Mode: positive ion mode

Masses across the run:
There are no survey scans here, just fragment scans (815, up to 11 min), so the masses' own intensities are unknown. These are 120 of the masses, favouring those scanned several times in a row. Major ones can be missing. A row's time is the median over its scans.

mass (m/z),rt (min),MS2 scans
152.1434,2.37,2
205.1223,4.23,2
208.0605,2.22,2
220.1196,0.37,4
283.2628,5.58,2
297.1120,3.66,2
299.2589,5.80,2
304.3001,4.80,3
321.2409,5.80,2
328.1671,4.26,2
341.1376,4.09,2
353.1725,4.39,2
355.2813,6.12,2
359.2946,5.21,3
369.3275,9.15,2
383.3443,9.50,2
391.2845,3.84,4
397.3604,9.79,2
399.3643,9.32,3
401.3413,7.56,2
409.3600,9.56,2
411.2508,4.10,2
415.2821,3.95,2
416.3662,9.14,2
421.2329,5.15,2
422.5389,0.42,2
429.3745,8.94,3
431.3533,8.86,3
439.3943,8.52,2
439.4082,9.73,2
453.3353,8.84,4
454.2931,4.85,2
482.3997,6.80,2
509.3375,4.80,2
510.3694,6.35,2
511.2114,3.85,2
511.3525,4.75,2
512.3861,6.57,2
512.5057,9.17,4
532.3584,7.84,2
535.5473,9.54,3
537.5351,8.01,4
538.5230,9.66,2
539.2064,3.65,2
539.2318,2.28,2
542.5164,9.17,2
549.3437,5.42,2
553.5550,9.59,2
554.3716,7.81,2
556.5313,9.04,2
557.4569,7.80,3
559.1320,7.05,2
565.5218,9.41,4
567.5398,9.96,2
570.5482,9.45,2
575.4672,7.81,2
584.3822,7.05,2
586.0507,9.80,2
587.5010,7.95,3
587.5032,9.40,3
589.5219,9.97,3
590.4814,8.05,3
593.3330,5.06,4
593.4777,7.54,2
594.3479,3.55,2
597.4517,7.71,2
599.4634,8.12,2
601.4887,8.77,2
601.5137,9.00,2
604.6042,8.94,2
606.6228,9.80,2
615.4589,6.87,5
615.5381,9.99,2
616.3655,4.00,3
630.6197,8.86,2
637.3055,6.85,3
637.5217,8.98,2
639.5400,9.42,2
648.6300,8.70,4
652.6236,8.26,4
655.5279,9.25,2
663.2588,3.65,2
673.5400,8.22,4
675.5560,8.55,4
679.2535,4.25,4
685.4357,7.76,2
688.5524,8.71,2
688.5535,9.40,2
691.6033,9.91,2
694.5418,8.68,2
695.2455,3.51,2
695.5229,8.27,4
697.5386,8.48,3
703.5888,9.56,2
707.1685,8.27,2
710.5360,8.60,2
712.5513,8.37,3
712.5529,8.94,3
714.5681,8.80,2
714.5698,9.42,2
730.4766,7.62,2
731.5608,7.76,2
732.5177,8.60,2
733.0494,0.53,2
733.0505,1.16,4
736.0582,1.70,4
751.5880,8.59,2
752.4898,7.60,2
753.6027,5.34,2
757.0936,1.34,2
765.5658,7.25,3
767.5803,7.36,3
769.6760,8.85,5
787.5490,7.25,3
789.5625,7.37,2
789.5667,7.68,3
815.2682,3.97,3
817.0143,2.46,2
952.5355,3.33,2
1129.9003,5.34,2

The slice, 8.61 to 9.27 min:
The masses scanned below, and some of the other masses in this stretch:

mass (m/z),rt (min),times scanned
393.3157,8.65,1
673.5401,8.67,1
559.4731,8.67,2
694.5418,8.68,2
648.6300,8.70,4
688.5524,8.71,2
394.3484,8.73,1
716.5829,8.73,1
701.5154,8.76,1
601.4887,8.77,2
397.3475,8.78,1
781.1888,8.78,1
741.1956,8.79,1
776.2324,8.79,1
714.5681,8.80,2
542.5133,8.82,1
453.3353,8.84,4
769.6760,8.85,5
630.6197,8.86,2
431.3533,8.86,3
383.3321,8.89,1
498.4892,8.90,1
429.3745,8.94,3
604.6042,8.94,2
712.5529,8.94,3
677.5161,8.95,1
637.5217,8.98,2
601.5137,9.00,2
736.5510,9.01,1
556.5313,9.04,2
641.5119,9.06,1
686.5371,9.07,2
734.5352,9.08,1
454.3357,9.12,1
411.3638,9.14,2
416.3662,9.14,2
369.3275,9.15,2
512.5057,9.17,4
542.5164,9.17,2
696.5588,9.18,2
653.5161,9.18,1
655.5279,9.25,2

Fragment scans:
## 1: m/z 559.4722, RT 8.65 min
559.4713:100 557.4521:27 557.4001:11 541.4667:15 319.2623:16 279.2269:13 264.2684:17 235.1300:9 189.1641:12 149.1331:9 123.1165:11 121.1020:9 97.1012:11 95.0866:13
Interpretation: Tentative composition C36H63O4+.

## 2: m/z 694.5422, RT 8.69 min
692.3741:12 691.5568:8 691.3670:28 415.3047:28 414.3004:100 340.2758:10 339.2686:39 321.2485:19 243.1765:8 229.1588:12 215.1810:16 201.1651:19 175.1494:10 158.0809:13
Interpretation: Tentative composition C44H72NO5+. Another ion of the same compound would help confirm this. Estimated probability 0.68.
Fragment ions: 414.3004 C26H40NO3+ | 339.2686 C24H35O+ | 229.1588 C16H21O+ | 158.0809 C7H12NO3+

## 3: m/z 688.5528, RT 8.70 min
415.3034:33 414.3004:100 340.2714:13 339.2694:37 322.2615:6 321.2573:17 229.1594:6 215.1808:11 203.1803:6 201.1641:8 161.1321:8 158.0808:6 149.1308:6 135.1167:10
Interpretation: [M+H]+ of C42H73NO6; a weak lead is CCCCCCCCCCCCCCCC(=O)OC1CCC2(C)C(CCC3C2CC(O)C2(C)C(C(C)CCC(=O)NCC(=O)O)CCC32)C1 or something close to it. Estimated probability 0.52. Class: Steroids and steroid derivatives.
Fragment ions: 414.3004 C26H40NO3+ | 339.2694 C24H35O+ | 321.2573 C24H33+ | 229.1594 C16H21O+ | 215.1808 C16H23+ | 203.1803 C15H23+ | 201.1641 C15H21+ | 161.1321 C12H17+ | 158.0808 C7H12NO3+ | 135.1167 C10H15+
Possible structures for C42H73NO6 [M+H]+ (probability): 0.27 CCCCCCCCCCCCCCCC(=O)OC1CCC2(C)C(CCC3C2CC(O)C2(C)C(C(C)CCC(=O)NCC(=O)O)CCC32)C1 | 0.73 none of these

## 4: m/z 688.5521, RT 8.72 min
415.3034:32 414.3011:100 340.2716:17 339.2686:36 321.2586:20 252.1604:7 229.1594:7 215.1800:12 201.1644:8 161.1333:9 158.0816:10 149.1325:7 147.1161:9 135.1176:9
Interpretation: [M+H]+ of C42H73NO6; a weak lead is CCCCCCCCCCCCCCCC(=O)OC1CCC2(C)C(CCC3C2CC(O)C2(C)C(C(C)CCC(=O)NCC(=O)O)CCC32)C1 or something close to it. Estimated probability 0.52. Class: Steroids and steroid derivatives.
Fragment ions: 414.3011 C26H40NO3+ | 339.2686 C24H35O+ | 321.2586 C24H33+ | 252.1604 C14H22NO3+ | 229.1594 C16H21O+ | 215.1800 C16H23+ | 201.1644 C15H21+ | 161.1333 C12H17+ | 158.0816 C7H12NO3+ | 149.1325 C11H17+ | 147.1161 C11H15+ | 135.1176 C10H15+
Possible structures for C42H73NO6 [M+H]+ (probability): 0.27 CCCCCCCCCCCCCCCC(=O)OC1CCC2(C)C(CCC3C2CC(O)C2(C)C(C(C)CCC(=O)NCC(=O)O)CCC32)C1 | 0.73 none of these

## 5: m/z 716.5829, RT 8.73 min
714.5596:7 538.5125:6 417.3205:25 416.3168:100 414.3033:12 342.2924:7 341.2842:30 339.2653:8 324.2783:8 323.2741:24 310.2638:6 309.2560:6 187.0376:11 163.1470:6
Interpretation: Ion formula C44H78NO6+; adduct and structure open. Estimated probability 0.92.
Fragment ions: 416.3168 C26H42NO3+ | 341.2842 C24H37O+ | 323.2741 C24H35+

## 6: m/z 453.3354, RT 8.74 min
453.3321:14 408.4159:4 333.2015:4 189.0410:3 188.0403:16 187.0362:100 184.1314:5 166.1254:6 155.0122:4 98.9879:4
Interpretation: Tentative composition C28H46NaO3+. Estimated probability 0.58.
Fragment ions: 453.3321 C28H46NaO3+ (precursor) | 187.0362 C9H8NaO3+
Possible structures for C28H46O3 [M+Na]+ (probability): 0.11 Cc1c(O)cc2c(c1C=O)OC(C)(CCCC(C)CCCC(C)CCCC(C)C)CC2 | 0.10 Cc1cc(O)c(C=O)c2c1OC(C)(CCCC(C)CCCC(C)CCCC(C)C)CC2 | 0.06 CC(=O)c1c(O)ccc2c1OC(C)(CCCC(C)CCCC(C)CCCC(C)C)CC2 | 0.04 CC(=O)c1cc2c(cc1O)OC(C)(CCCC(C)CCCC(C)CCCC(C)C)CC2 | 0.69 none of these

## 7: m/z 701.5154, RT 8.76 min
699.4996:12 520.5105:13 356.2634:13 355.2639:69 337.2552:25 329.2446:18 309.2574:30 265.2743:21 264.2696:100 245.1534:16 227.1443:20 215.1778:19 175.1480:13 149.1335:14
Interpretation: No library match. No formula scored well. By mass alone: 149.1335 C11H17+.

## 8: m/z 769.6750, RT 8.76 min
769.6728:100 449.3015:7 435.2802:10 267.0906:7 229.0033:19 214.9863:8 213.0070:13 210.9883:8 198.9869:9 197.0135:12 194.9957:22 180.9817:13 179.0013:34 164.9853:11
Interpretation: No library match. No formula scored well.

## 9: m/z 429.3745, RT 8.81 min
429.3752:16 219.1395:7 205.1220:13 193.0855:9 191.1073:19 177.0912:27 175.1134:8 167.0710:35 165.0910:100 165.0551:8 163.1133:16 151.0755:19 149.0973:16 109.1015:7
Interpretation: Ion formula C29H49O2+; adduct and structure open. A better scan would help confirm this. Estimated probability 0.95.
Fragment ions: 429.3752 C29H49O2+ (precursor) | 205.1220 C13H17O2+ | 191.1073 C12H15O2+ | 177.0912 C11H13O2+ | 165.0910 C10H13O2+ | 151.0755 C9H11O2+ | 109.1015 C8H13+

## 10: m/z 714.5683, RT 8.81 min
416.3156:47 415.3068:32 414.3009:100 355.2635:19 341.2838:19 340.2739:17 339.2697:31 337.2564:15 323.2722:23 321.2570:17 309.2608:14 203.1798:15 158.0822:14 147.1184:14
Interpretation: Tentative composition C44H76NO6+. Estimated probability 0.69.
Fragment ions: 416.3156 C26H42NO3+ | 414.3009 C26H40NO3+ | 355.2635 C24H35O2+ | 341.2838 C24H37O+ | 339.2697 C24H35O+ | 323.2722 C24H35+ | 321.2570 C24H33+ | 203.1798 C15H23+ | 158.0822 C7H12NO3+
Possible structures for C44H75NO6 [M+H]+ (probability): 0.08 CCCCCCCCC=CCCCCCCCC(=O)OC1CCC2(C)C(CCC3C2CC(O)C2(C)C(C(C)CCC(=O)NCC(=O)O)CCC32)C1 (in silico) | 0.06 CCCCCCC(O)CC=CCCCCCCCC(=O)OC1CCC2(C)C(CCC3C2CCC2(C)C(C(C)CCC(=O)NCC(=O)O)CCC32)C1 (in silico) | 0.86 none of these

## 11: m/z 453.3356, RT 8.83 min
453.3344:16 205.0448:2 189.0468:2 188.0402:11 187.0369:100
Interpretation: Tentative composition C28H46NaO3+. Estimated probability 0.58.
Fragment ions: 453.3344 C28H46NaO3+ (precursor) | 187.0369 C9H8NaO3+
Possible structures for C28H46O3 [M+Na]+ (probability): 0.11 Cc1c(O)cc2c(c1C=O)OC(C)(CCCC(C)CCCC(C)CCCC(C)C)CC2 | 0.10 Cc1cc(O)c(C=O)c2c1OC(C)(CCCC(C)CCCC(C)CCCC(C)C)CC2 | 0.06 CC(=O)c1c(O)ccc2c1OC(C)(CCCC(C)CCCC(C)CCCC(C)C)CC2 | 0.04 CC(=O)c1cc2c(cc1O)OC(C)(CCCC(C)CCCC(C)CCCC(C)C)CC2 | 0.69 none of these

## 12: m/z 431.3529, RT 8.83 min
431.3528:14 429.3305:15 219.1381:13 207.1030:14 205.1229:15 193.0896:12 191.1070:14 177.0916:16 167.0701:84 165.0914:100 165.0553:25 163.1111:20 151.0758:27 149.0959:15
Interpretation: Tentative composition C28H47O3+. A better scan would help confirm this. Estimated probability 0.70.
Fragment ions: 431.3528 C28H47O3+ (precursor) | 219.1381 C14H19O2+ | 205.1229 C13H17O2+ | 191.1070 C12H15O2+ | 177.0916 C11H13O2+ | 167.0701 C9H11O3+ | 165.0914 C10H13O2+ | 165.0553 C9H9O3+ | 163.1111 C11H15O+ | 151.0758 C9H11O2+ | 149.0959 C10H13O+
Possible structures for C28H46O3 [M+H]+ (probability): 0.07 CC1=C(C)C2=C(CCC(C)(CCCC(C)CCCC(C)CCCC(C)C)O2)C(=O)C1=O | 0.04 CC(=CCC1=C(O)C(C)=C(C)C(=O)C1=O)CCCC(C)CCCC(C)CCCC(C)C | 0.03 Cc1c(O)cc2c(c1C)OC(C)(CCCC(C)CCCC(C)CCCC(C)C)CC2=O | 0.86 none of these

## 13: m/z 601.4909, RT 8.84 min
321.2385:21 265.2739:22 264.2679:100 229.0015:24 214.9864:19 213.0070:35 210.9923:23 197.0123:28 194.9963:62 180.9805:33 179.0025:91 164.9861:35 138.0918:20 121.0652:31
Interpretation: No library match. No formula scored well. By mass alone: 138.0918 C8H12NO+, 121.0652 C8H9O+.

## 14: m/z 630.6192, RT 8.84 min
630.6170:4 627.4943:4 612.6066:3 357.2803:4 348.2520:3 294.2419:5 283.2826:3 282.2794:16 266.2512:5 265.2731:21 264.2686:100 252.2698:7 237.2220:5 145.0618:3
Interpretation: Cer 18:1;O2/24:1, C42H81NO3, [M+H-H2O]+; ceramide by its class-specific fragments.
Fragment ions: 630.6170 C42H80NO2+ (precursor) | 294.2419 C18H32NO2+ | 282.2794 C18H36NO+ | 264.2686 C18H34N+ | 252.2698 C17H34N+ | 237.2220 C16H29O+

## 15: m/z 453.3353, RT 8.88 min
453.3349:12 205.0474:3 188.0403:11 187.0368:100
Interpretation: Tentative composition C28H46NaO3+. Estimated probability 0.58.
Fragment ions: 453.3349 C28H46NaO3+ (precursor) | 187.0368 C9H8NaO3+
Possible structures for C28H46O3 [M+Na]+ (probability): 0.11 Cc1c(O)cc2c(c1C=O)OC(C)(CCCC(C)CCCC(C)CCCC(C)C)CC2 | 0.10 Cc1cc(O)c(C=O)c2c1OC(C)(CCCC(C)CCCC(C)CCCC(C)C)CC2 | 0.06 CC(=O)c1c(O)ccc2c1OC(C)(CCCC(C)CCCC(C)CCCC(C)C)CC2 | 0.04 CC(=O)c1cc2c(cc1O)OC(C)(CCCC(C)CCCC(C)CCCC(C)C)CC2 | 0.69 none of these

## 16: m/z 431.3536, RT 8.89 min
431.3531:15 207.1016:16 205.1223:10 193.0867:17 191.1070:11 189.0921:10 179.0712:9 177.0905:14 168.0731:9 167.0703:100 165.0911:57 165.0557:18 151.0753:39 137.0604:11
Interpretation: Likely formula C28H46O3 ([M+H]+, ion C28H47O3+). Estimated probability 0.71.
Fragment ions: 431.3531 C28H47O3+ (precursor) | 207.1016 C12H15O3+ | 205.1223 C13H17O2+ | 193.0867 C11H13O3+ | 191.1070 C12H15O2+ | 189.0921 C12H13O2+ | 179.0712 C10H11O3+ | 177.0905 C11H13O2+ | 167.0703 C9H11O3+ | 165.0911 C10H13O2+ | 165.0557 C9H9O3+ | 151.0753 C9H11O2+ | 137.0604 C8H9O2+
Possible structures for C28H46O3 [M+H]+ (probability): 0.11 CC1=C(C)C2=C(CCC(C)(CCCC(C)CCCC(C)CCCC(C)C)O2)C(=O)C1=O | 0.06 CC(=CCC1=C(O)C(C)=C(C)C(=O)C1=O)CCCC(C)CCCC(C)CCCC(C)C | 0.05 Cc1c(O)cc2c(c1C)OC(C)(CCCC(C)CCCC(C)CCCC(C)C)CC2=O | 0.03 Cc1c(O)cc2c(c1C=O)OC(C)(CCCC(C)CCCC(C)CCCC(C)C)CC2 | 0.75 none of these

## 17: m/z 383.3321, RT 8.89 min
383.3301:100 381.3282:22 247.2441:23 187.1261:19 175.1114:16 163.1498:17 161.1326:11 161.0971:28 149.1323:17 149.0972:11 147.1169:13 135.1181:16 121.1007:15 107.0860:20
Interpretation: Ion formula C27H43O+; adduct and structure open. Estimated probability 0.94. Class: Steroids and steroid derivatives.
Fragment ions: 175.1114 C12H15O+ | 161.1326 C12H17+ | 161.0971 C11H13O+ | 149.1323 C11H17+ | 149.0972 C10H13O+ | 147.1169 C11H15+ | 121.1007 C9H13+ | 107.0860 C8H11+
Possible structures for C27H42O [M+H]+ (probability): 0.37 Cholest-4,6-Dien-3-One, CC(C)CCCC(C)C1CCC2C3C=CC4=CC(=O)CCC4(C)C3CCC12C | 0.30 CC(C)CCCC(C)C1CCC2C3=CC=C4CC(=O)CCC4(C)C3CCC21C | 0.33 none of these

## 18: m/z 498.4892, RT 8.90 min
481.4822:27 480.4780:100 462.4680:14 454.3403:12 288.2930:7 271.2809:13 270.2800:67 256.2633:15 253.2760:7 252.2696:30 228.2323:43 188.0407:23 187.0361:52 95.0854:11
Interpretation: Likely formula C31H63NO3 ([M+H]+, ion C31H64NO3+). Estimated probability 0.95. Class: Sphingolipids.
Fragment ions: 480.4780 C31H62NO2+ (H2O lost) | 462.4680 C31H60NO+ (2 H2O lost) | 270.2800 C17H36NO+ | 256.2633 C16H34NO+ | 252.2696 C17H34N+ | 228.2323 C14H30NO+ | 95.0854 C7H11+

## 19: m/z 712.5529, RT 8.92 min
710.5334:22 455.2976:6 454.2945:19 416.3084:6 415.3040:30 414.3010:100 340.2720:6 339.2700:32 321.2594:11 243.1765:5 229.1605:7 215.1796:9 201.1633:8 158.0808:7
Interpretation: [M+H]+ of C44H73NO6; a weak lead is CCCCCC=CCC=CCCCCCCCC(=O)OC1CCC2(C)C(CCC3C2CC(O)C2(C)C(C(C)CCC(=O)NCC(=O)O)CCC32)C1 or something close to it. Estimated probability 0.59. Class: Steroids and steroid derivatives.
Fragment ions: 454.2945 C28H40NO4+ | 414.3010 C26H40NO3+ | 339.2700 C24H35O+ | 321.2594 C24H33+ | 215.1796 C16H23+ | 201.1633 C15H21+ | 158.0808 C7H12NO3+

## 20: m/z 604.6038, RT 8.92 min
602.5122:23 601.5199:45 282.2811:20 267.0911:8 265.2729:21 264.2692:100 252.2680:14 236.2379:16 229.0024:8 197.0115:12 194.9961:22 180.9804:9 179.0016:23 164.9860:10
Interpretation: Level 3: Cer 18:1;O2/22:0 | C40H79NO3 | [M+H-H2O]+.
Fragment ions: 264.2692 C18H34N+ | 252.2680 C17H34N+ | 236.2379 C16H30N+

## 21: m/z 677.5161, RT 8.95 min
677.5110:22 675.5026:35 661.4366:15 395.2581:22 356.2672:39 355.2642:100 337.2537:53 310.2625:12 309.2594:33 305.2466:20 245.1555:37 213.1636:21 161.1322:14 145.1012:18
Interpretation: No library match. No formula scored well. By mass alone: 161.1322 C12H17+, 145.1012 C11H13+.

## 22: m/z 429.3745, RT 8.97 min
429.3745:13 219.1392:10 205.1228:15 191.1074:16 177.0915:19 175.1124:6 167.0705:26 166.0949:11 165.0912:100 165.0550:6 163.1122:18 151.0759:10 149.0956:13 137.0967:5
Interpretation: Tentative composition C29H49O2+. Estimated probability 0.58.
Fragment ions: 429.3745 C29H49O2+ (precursor) | 219.1392 C14H19O2+ | 205.1228 C13H17O2+ | 191.1074 C12H15O2+ | 177.0915 C11H13O2+ | 175.1124 C12H15O+ | 165.0912 C10H13O2+ | 163.1122 C11H15O+ | 151.0759 C9H11O2+ | 149.0956 C10H13O+ | 137.0967 C9H13O+

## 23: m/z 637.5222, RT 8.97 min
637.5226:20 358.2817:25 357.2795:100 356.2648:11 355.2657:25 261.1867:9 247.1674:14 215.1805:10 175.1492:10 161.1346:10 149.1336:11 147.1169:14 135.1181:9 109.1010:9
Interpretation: [M+H-H2O]+ of C42H70O5; a weak lead is CCCCCC=CCC=CCCCCCCCC(=O)OC1CCC2(C)C(CCC3C2CC(O)C2(C)C(C(C)CCC(=O)O)CCC32)C1 or something close to it. Estimated probability 0.56.
Fragment ions: 637.5226 C42H69O4+ (precursor) | 357.2795 C24H37O2+ | 215.1805 C16H23+ | 175.1492 C13H19+ | 149.1336 C11H17+ | 147.1169 C11H15+ | 109.1010 C8H13+

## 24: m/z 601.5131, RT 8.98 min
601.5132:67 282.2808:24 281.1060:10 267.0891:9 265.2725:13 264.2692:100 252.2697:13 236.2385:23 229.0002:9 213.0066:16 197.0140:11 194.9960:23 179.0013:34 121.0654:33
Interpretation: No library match. No formula scored well. By mass alone: 121.0654 C8H9O+.

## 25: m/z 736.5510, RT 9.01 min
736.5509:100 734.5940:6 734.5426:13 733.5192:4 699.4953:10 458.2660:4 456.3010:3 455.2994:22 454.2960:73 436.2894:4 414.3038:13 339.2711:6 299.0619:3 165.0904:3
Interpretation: Likely formula C44H75NO6 ([M+Na]+, ion C44H75NNaO6+). Estimated probability 0.93. Class: Steroids and steroid derivatives.
Fragment ions: 736.5509 C44H75NNaO6+ (precursor) | 454.2960 C28H40NO4+ | 165.0904 C10H13O2+
Possible structures for C44H75NO6 [M+Na]+ (probability): 0.08 CCCCCCCCC=CCCCCCCCC(=O)OC1CCC2(C)C(CCC3C2CC(O)C2(C)C(C(C)CCC(=O)NCC(=O)O)CCC32)C1 (in silico) | 0.05 CCCCCCCCC=CCCCCCCCC(=O)OC1CC2C(CCC3CC(O)CCC32C)C2CCC(C(C)CCC(=O)NCC(=O)O)C12C (in silico) | 0.03 CCCCCCCCC=CCCCCCCCC(=O)OC1CC2CC(O)CCC2(C)C2CCC3(C)C(C(C)CCC(=O)NCC(=O)O)CCC3C12 (in silico) | 0.84 none of these

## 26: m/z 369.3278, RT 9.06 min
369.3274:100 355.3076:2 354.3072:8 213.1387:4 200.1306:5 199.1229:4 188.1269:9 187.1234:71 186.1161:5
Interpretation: Tentative composition C25H41N2+. Estimated probability 0.80.
Fragment ions: 369.3274 C25H41N2+ (precursor) | 213.1387 C14H17N2+ (C11H24 lost) | 199.1229 C13H15N2+ (C12H26 lost) | 187.1234 C12H15N2+ (C13H26 lost)

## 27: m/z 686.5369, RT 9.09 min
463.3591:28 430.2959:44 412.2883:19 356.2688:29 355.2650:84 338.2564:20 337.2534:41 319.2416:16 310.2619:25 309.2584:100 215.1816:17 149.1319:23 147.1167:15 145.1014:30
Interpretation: Likely formula C42H71NO6 ([M+H]+, ion C42H72NO6+). Estimated probability 0.95. Class: Steroids and steroid derivatives.
Fragment ions: 430.2959 C26H40NO4+ | 355.2650 C24H35O2+ | 337.2534 C24H33O+ | 319.2416 C24H31+ | 309.2584 C23H33+ | 149.1319 C11H17+ | 147.1167 C11H15+ | 145.1014 C11H13+
Possible structures for C42H71NO6 [M+H]+ (probability): 0.18 CCCCCCCCCCCCCCCC(=O)OC1CCC2(C)C(CCC3C2CC(=O)C2(C)C(C(C)CCC(=O)NCC(=O)O)CCC32)C1 (in silico) | 0.82 none of these

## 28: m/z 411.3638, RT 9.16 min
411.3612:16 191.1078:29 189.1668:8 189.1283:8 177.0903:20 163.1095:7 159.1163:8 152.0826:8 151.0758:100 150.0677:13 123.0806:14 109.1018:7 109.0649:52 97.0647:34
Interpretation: Tentative composition C29H47O+. A better scan would help confirm this. Some main peaks are unassigned, so the spectrum may be mixed.

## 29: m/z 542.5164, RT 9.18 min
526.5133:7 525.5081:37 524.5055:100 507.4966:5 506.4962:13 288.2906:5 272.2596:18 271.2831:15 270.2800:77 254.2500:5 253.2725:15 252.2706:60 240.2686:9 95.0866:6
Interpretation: Tentative composition C33H68NO4+. This spectrum alone may not be enough to confirm it. Estimated probability 0.66.
Fragment ions: 524.5055 C33H66NO3+ (H2O lost) | 506.4962 C33H64NO2+ (2 H2O lost) | 288.2906 C17H38NO2+ | 272.2596 C16H34NO2+ | 270.2800 C17H36NO+ | 240.2686 C16H34N+ | 95.0866 C7H11+

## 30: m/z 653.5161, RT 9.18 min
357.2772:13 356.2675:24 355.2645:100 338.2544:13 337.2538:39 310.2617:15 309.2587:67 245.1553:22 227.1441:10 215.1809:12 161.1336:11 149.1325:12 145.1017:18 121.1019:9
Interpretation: Likely formula C42H68O5 ([M+H]+, ion C42H69O5+). Estimated probability 0.90. Class: Steroids and steroid derivatives.
Fragment ions: 355.2645 C24H35O2+ | 337.2538 C24H33O+ | 309.2587 C23H33+ | 227.1441 C16H19O+ | 161.1336 C12H17+ | 149.1325 C11H17+ | 145.1017 C11H13+ | 121.1019 C9H13+
Possible structures for C42H68O5 [M+H]+ (probability): 0.21 CCCCCC=CCC=CCCCCCCCC(=O)OC1CCC2(C)C(CCC3C2CC(=O)C2(C)C(C(C)CCC(=O)O)CCC32)C1 (in silico) | 0.79 none of these

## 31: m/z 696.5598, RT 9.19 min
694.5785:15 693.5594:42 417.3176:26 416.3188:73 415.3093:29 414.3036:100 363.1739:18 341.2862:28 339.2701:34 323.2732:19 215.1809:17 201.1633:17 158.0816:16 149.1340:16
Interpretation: Tentative composition C44H74NO5+. A better scan would help confirm this.

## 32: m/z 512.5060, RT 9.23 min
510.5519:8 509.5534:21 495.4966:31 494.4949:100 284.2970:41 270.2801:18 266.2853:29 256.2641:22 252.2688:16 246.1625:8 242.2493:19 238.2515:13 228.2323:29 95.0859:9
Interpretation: Tentatively the lipid Cer 32:0;O2 (C32H65NO3, [M+H]+). Estimated probability 0.61.
Fragment ions: 494.4949 C32H64NO2+ (H2O lost) | 270.2801 C17H36NO+ | 266.2853 C18H36N+ | 256.2641 C16H34NO+ | 252.2688 C17H34N+ | 242.2493 C15H32NO+ | 228.2323 C14H30NO+ | 95.0859 C7H11+

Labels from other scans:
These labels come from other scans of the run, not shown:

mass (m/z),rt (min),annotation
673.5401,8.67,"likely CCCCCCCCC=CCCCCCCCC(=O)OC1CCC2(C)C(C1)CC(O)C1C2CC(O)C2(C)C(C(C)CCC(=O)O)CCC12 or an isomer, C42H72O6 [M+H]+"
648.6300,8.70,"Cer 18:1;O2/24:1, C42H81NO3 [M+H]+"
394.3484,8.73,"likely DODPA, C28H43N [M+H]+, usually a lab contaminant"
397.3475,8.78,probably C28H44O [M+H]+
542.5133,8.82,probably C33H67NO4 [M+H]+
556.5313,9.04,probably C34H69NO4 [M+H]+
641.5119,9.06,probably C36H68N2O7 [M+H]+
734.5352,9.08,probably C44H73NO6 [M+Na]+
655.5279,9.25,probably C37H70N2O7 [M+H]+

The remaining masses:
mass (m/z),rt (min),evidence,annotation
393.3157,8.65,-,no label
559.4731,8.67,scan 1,tentatively C36H63O4+
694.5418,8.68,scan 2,tentatively C44H72NO5+
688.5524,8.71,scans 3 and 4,"tentatively CCCCCCCCCCCCCCCC(=O)OC1CCC2(C)C(CCC3C2CC(O)C2(C)C(C(C)CCC(=O)NCC(=O)O)CCC32)C1 or an isomer, C42H73NO6 [M+H]+"
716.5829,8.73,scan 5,C44H78NO6+
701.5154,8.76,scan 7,no label
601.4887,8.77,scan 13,no label
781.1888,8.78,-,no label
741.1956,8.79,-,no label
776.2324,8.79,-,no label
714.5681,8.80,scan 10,tentatively C44H76NO6+
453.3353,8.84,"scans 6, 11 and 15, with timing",probably [M+Na]+ of the molecule that gives 431.3533 (C28H46O3)
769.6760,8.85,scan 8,no label
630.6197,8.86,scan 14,"Cer 18:1;O2/24:1, C42H81NO3 [M+H-H2O]+"
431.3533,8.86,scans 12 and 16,probably C28H46O3 [M+H]+
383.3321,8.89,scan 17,C27H43O+
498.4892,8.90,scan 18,probably C31H63NO3 [M+H]+
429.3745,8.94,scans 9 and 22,probably C29H49O2+
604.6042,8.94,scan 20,"Cer 18:1;O2/22:0, C40H79NO3 [M+H-H2O]+"
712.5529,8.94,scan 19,"tentatively CCCCCC=CCC=CCCCCCCCC(=O)OC1CCC2(C)C(CCC3C2CC(O)C2(C)C(C(C)CCC(=O)NCC(=O)O)CCC32)C1 or an isomer, C44H73NO6 [M+H]+"
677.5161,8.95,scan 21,no label
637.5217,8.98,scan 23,"tentatively CCCCCC=CCC=CCCCCCCCC(=O)OC1CCC2(C)C(CCC3C2CC(O)C2(C)C(C(C)CCC(=O)O)CCC32)C1 or an isomer, C42H70O5 [M+H-H2O]+"
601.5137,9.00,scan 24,no label
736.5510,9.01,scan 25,probably C44H75NO6 [M+Na]+
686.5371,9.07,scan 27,probably C42H71NO6 [M+H]+
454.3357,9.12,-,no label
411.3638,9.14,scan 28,tentatively C29H47O+ (the spectrum may be mixed)
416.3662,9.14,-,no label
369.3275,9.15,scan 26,tentatively C25H41N2+
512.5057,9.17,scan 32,"tentatively Cer 32:0;O2, C32H65NO3 [M+H]+"
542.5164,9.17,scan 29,tentatively C33H68NO4+
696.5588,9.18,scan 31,tentatively C44H74NO5+
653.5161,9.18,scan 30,probably C42H68O5 [M+H]+

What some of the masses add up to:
- At 8.86 min, 2 masses probably come from one molecule, C28H46O3: 431.3533 [M+H]+ and 453.3353 [M+Na]+.